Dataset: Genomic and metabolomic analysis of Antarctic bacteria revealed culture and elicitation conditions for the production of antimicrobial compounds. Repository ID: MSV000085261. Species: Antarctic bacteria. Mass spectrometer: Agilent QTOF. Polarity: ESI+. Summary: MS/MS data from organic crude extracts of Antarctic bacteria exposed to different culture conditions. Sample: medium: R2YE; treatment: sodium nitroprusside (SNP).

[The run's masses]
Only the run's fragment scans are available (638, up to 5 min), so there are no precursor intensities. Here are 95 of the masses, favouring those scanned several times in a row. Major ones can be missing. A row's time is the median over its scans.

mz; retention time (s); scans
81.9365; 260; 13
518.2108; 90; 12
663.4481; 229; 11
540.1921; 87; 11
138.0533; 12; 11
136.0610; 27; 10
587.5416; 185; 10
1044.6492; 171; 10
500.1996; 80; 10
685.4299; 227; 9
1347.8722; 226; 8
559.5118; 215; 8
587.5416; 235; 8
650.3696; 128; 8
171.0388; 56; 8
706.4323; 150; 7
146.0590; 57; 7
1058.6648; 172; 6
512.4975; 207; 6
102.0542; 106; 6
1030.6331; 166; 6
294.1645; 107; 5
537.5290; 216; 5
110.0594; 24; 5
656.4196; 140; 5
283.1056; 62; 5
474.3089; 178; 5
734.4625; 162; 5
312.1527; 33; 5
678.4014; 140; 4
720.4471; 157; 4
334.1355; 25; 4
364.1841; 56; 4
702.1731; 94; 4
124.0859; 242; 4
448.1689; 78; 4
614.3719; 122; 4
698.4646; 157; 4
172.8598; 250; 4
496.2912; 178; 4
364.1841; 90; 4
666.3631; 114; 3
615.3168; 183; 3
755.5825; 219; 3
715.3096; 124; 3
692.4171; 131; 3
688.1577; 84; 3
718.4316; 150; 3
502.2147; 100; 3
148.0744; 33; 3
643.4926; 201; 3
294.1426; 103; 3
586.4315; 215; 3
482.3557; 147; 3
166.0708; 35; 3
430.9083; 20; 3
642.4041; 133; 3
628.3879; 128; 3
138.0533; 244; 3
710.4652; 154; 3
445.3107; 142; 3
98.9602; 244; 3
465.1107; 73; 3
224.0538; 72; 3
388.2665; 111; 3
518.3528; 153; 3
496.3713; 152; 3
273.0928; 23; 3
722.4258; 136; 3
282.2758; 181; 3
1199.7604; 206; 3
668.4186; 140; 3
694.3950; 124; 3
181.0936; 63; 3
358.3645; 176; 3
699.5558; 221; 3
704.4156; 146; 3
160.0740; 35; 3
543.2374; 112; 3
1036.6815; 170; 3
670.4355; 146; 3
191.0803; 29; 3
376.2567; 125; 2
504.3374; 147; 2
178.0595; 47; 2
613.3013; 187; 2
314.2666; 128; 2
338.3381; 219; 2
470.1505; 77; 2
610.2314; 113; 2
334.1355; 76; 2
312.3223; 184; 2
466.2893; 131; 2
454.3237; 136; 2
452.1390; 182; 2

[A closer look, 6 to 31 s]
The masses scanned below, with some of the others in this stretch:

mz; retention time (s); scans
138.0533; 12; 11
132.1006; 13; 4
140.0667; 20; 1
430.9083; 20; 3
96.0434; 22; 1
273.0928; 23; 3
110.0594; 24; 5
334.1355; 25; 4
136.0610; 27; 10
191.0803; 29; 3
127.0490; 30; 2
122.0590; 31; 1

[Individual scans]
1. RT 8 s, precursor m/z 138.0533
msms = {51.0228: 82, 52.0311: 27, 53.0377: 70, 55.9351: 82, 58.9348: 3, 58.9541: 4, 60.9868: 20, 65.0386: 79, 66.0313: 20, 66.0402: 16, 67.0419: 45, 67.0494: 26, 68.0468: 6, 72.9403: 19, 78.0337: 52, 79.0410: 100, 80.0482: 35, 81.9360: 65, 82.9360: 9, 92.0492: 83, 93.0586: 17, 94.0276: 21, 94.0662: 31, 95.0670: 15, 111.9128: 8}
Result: Composition C7H8NO2+; not identified further. Class: Pyridines and derivatives.
Peaks: 94.0662 C6H8N+ loss of CO2; 94.0276 C5H4NO+ loss of C2H4O; 92.0492 C6H6N+ loss of CH2O2; 80.0482 C5H6N+ loss of C2H2O2; 78.0337 C5H4N+ loss of C2H4O2; 65.0386 C5H5+ loss of C2H3NO2; 53.0377 C4H5+ loss of C3H3NO2; 51.0228 C4H3+ loss of C3H5NO2

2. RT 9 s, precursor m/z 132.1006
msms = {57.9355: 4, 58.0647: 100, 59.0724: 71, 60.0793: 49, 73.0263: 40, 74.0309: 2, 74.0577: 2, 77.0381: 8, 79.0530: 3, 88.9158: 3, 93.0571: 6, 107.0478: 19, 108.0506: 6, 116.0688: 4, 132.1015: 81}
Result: C6H14NO2+; most likely C6H13NO2 as [M+H]+. No structure assigned.
Peaks: 132.1015 C6H14NO2+ precursor; 60.0793 C3H10N+ loss of C3H4O2; 58.0647 C3H8N+ loss of C3H6O2
Candidates for C6H13NO2 [M+H]+, with the chance of each: Beta-alanine betaine, C[N+](C)(C)CCC(=O)[O-] (0.56); none of these (0.44)

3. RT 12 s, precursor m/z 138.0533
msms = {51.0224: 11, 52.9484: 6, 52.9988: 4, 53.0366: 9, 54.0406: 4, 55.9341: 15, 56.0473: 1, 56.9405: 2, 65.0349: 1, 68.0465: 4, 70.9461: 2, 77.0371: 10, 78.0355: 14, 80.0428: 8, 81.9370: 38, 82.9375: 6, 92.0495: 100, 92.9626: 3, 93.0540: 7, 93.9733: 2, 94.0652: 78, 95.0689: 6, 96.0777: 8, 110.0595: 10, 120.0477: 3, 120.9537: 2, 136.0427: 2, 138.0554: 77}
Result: Composition C7H8NO2+; not identified further. Class: Pyridines and derivatives.
Peaks: 138.0554 C7H8NO2+ precursor; 110.0595 C6H8NO+ loss of CO; 94.0652 C6H8N+ loss of CO2; 92.0495 C6H6N+ loss of CH2O2; 77.0371 C6H5+ loss of CH3NO2; 51.0224 C4H3+ loss of C3H5NO2

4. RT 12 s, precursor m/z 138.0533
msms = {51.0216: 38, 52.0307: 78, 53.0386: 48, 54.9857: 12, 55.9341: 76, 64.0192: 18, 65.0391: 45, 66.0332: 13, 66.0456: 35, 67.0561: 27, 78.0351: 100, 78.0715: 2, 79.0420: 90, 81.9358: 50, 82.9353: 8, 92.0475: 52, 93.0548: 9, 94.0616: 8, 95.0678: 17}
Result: Composition C7H8NO2+; not identified further. Class: Pyridines and derivatives.
Peaks: 78.0351 C5H4N+ loss of C2H4O2; 66.0332 C4H4N+ loss of C3H4O2; 65.0391 C5H5+ loss of C2H3NO2; 64.0192 C4H2N+ loss of C3H6O2; 53.0386 C4H5+ loss of C3H3NO2; 51.0216 C4H3+ loss of C3H5NO2

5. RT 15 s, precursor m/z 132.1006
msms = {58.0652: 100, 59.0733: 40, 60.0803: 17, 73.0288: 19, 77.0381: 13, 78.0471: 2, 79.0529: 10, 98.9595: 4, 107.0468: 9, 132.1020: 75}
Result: C6H14NO2+; most likely C6H13NO2 as [M+H]+. No structure assigned.
Peaks: 132.1020 C6H14NO2+ precursor; 79.0529 C6H7+ loss of 2 H2O + NH3; 73.0288 C3H5O2+ loss of C3H9N; 60.0803 C3H10N+ loss of C3H4O2; 58.0652 C3H8N+ loss of C3H6O2
Candidates for C6H13NO2 [M+H]+, with the chance of each: Beta-alanine betaine, C[N+](C)(C)CCC(=O)[O-] (0.56); none of these (0.44)

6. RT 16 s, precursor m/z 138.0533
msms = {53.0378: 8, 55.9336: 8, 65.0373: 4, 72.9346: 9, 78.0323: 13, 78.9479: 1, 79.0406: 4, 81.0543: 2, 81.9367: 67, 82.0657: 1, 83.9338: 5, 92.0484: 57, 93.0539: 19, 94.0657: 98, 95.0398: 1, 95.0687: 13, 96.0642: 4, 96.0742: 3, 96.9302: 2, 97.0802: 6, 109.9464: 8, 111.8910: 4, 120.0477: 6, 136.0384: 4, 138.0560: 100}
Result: Composition C7H8NO2+; not identified further. Class: Pyridines and derivatives.
Peaks: 138.0560 C7H8NO2+ precursor; 94.0657 C6H8N+ loss of CO2; 92.0484 C6H6N+ loss of CH2O2; 78.0323 C5H4N+ loss of C2H4O2; 65.0373 C5H5+ loss of C2H3NO2; 53.0378 C4H5+ loss of C3H3NO2

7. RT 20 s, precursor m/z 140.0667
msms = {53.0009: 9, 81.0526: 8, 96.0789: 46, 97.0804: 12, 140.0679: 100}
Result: Tentative composition C5H11NNaO2+. This scan alone may not settle the call.
Peaks: 140.0679 C5H11NNaO2+ precursor; 96.0789 C4H11NNa+ loss of CO2

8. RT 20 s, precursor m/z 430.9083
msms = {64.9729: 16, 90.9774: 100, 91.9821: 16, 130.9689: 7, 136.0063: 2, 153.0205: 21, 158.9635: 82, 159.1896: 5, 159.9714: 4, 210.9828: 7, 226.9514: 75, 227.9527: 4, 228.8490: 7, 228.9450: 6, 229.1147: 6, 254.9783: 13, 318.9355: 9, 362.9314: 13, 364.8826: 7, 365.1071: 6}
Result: Likely inorganic or metal-containing ion.

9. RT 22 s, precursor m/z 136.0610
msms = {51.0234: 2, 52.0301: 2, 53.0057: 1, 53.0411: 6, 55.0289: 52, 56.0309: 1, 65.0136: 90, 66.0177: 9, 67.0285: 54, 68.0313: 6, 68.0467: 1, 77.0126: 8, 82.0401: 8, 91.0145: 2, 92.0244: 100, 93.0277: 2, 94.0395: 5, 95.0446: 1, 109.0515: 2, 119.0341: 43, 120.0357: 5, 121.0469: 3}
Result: C5H5N5, seen as [M+H]+. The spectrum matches Adenine, Nc1nc[nH]c2ncnc1-2 (MSI level 2). (Imidazopyrimidines).
Peaks: 119.0341 C5H3N4+ loss of NH3; 109.0515 C4H5N4+ loss of HCN; 94.0395 C4H4N3+ loss of CH2N2; 92.0244 C4H2N3+ loss of CH4N2; 82.0401 C3H4N3+ loss of C2H2N2; 77.0126 C4HN2+ loss of CH5N3; 67.0285 C3H3N2+ loss of C2H3N3; 65.0136 C3HN2+ loss of C2H5N3; 55.0289 C2H3N2+ loss of C3H3N3

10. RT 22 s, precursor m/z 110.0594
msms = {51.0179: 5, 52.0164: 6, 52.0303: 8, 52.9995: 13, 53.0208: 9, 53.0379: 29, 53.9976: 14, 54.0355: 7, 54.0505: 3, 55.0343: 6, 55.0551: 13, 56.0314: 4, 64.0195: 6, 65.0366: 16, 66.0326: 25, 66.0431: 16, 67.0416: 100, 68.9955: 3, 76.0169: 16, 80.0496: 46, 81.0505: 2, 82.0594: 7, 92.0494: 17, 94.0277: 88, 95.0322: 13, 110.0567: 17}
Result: C6H8NO+; most likely C6H7NO as [M+H]+. No structure assigned. Class: Pyridines and derivatives.
Peaks: 94.0277 C5H4NO+ loss of CH4; 92.0494 C6H6N+ loss of H2O; 80.0496 C5H6N+ loss of CH2O; 66.0326 C4H4N+ loss of C2H4O; 64.0195 C4H2N+ loss of C2H6O; 55.0551 C4H7+ loss of C2HNO; 53.9976 C2NO+ loss of C4H8; 53.0379 C4H5+ loss of C2H3NO; 52.0164 C3H2N+ loss of C3H6O
Candidates for C6H7NO [M+H]+, with the chance of each: 6-Methyl-3-hydroxypyridine, Cc1ccc(O)cn1 (0.35); none of these (0.65)

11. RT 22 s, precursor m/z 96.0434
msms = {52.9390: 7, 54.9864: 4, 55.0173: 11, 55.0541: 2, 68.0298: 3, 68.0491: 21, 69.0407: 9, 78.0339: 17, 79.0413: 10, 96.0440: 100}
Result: Composition C5H6NO+; not identified further.
Peaks: 96.0440 C5H6NO+ precursor; 78.0339 C5H4N+ loss of H2O; 68.0491 C4H6N+ loss of CO; 55.0173 C3H3O+ loss of C2H3N

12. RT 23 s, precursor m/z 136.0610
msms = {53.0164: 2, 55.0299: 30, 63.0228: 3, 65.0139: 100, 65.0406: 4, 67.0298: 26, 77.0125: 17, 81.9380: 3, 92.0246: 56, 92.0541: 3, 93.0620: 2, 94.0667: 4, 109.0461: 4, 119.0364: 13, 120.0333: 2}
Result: C5H5N5, seen as [M+H]+. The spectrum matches Adenine, Nc1nc[nH]c2ncnc1-2 (MSI level 2). (Organoheterocyclic compounds > Imidazopyrimidines).
Peaks: 119.0364 C5H3N4+ loss of NH3; 92.0246 C4H2N3+ loss of CH4N2; 77.0125 C4HN2+ loss of CH5N3; 67.0298 C3H3N2+ loss of C2H3N3; 65.0139 C3HN2+ loss of C2H5N3; 55.0299 C2H3N2+ loss of C3H3N3

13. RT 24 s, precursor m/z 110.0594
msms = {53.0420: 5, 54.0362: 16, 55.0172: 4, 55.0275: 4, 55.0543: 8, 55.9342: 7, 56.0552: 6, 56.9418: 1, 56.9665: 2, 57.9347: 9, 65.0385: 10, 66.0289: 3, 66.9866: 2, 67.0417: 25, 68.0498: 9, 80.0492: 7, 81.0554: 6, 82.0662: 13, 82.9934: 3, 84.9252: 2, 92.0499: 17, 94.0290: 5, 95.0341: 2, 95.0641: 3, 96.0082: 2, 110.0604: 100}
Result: C6H8NO+; most likely C6H7NO as [M+H]+. No structure assigned. Class: Pyridines and derivatives.
Peaks: 110.0604 C6H8NO+ precursor; 94.0290 C5H4NO+ loss of CH4; 92.0499 C6H6N+ loss of H2O; 82.0662 C5H8N+ loss of CO; 80.0492 C5H6N+ loss of CH2O; 68.0498 C4H6N+ loss of C2H2O; 65.0385 C5H5+ loss of CH3NO; 55.0543 C4H7+ loss of C2HNO; 55.0172 C3H3O+ loss of C3H5N

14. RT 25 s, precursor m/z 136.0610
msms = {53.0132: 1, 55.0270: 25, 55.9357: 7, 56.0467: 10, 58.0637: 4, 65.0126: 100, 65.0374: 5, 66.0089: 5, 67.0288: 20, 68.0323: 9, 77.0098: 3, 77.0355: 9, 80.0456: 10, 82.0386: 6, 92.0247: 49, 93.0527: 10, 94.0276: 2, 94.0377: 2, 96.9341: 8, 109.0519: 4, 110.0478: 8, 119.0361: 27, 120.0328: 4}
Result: Composition C5H6N5+; not identified further. Class: Imidazopyrimidines.
Peaks: 119.0361 C5H3N4+ loss of NH3; 92.0247 C4H2N3+ loss of CH4N2; 82.0386 C3H4N3+ loss of C2H2N2; 67.0288 C3H3N2+ loss of C2H3N3; 65.0126 C3HN2+ loss of C2H5N3

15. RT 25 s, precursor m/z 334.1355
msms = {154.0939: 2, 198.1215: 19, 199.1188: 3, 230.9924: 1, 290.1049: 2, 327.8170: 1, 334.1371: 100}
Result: Tentative composition C14H21N3NaO5+. This ion alone may not settle the call.
Peaks: 334.1371 C14H21N3NaO5+ precursor; 199.1188 C11H16N2Na+ loss of C3H5NO5; 154.0939 C5H13N3NaO+ loss of C9H8O4

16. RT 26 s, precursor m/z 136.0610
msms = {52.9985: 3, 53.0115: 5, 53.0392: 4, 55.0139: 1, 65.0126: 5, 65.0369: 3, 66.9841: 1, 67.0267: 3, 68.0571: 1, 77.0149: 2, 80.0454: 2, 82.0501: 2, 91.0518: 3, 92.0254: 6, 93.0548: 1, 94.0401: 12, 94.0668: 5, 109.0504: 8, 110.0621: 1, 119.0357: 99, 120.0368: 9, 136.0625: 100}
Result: Neutral formula C5H5N5 ([M+H]+); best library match Adenine, SMILES Nc1nc[nH]c2ncnc1-2. Belongs to Organoheterocyclic compounds > Imidazopyrimidines.
Peaks: 136.0625 C5H6N5+ precursor; 119.0357 C5H3N4+ loss of NH3; 109.0504 C4H5N4+ loss of HCN; 94.0401 C4H4N3+ loss of CH2N2; 92.0254 C4H2N3+ loss of CH4N2; 65.0126 C3HN2+ loss of C2H5N3

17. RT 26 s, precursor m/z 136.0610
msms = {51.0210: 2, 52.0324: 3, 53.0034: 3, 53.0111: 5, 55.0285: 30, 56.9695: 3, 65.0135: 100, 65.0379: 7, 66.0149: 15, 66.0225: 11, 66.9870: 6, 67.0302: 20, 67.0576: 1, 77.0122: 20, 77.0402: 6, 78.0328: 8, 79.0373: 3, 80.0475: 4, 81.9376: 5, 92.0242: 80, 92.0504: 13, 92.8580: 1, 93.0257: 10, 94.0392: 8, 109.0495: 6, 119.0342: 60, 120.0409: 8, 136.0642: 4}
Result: [M+H]+ of C5H5N5. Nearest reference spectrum Adenine, Nc1nc[nH]c2ncnc1-2; the fit is partial, so an isomer is as likely. Belongs to Organoheterocyclic compounds > Imidazopyrimidines.
Peaks: 119.0342 C5H3N4+ loss of NH3; 109.0495 C4H5N4+ loss of HCN; 94.0392 C4H4N3+ loss of CH2N2; 92.0242 C4H2N3+ loss of CH4N2; 77.0122 C4HN2+ loss of CH5N3; 67.0302 C3H3N2+ loss of C2H3N3; 65.0135 C3HN2+ loss of C2H5N3; 55.0285 C2H3N2+ loss of C3H3N3

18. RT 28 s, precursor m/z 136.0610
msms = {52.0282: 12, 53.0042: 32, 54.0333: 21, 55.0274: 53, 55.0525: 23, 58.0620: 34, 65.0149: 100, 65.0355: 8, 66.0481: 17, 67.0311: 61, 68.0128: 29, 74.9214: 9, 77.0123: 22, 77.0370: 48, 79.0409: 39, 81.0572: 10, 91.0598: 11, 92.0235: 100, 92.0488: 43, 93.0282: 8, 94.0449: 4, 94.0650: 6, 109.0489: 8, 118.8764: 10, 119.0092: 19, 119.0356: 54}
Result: Composition C5H6N5+; not identified further.
Peaks: 119.0356 C5H3N4+ loss of NH3; 109.0489 C4H5N4+ loss of HCN; 92.0235 C4H2N3+ loss of CH4N2; 77.0123 C4HN2+ loss of CH5N3; 65.0149 C3HN2+ loss of C2H5N3; 55.0274 C2H3N2+ loss of C3H3N3; 54.0333 C3H4N+ loss of C2H2N4

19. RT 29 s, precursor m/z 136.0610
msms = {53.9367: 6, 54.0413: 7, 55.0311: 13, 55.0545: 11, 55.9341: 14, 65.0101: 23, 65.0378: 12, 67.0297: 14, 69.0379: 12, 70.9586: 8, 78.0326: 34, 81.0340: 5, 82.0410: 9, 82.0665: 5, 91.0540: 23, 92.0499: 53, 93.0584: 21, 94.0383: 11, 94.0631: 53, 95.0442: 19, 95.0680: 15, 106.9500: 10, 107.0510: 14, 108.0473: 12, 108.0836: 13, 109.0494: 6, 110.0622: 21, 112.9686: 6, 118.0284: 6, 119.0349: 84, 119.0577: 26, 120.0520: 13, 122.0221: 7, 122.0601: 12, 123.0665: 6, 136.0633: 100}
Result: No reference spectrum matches. No formula scored well. Losses from the precursor: NH3 to 119.0349. Small ions: 82.0665 C5H8N+, 67.0297 C3H3N2+.

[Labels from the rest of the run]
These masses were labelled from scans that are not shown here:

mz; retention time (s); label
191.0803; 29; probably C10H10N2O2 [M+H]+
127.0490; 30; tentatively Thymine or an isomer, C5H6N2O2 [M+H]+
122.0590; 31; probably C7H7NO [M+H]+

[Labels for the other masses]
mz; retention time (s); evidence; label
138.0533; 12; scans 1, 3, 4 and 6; C7H8NO2+
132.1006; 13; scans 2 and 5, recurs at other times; probably C6H13NO2 [M+H]+ (perhaps background, or a peak's tail)
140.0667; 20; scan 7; tentatively C5H11NNaO2+
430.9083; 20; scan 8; probably an inorganic or metal-containing ion
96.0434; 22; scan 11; C5H6NO+
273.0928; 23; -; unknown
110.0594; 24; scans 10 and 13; probably C6H7NO [M+H]+
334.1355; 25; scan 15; tentatively C14H21N3NaO5+
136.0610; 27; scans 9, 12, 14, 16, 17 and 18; putatively Adenine, C5H5N5 [M+H]+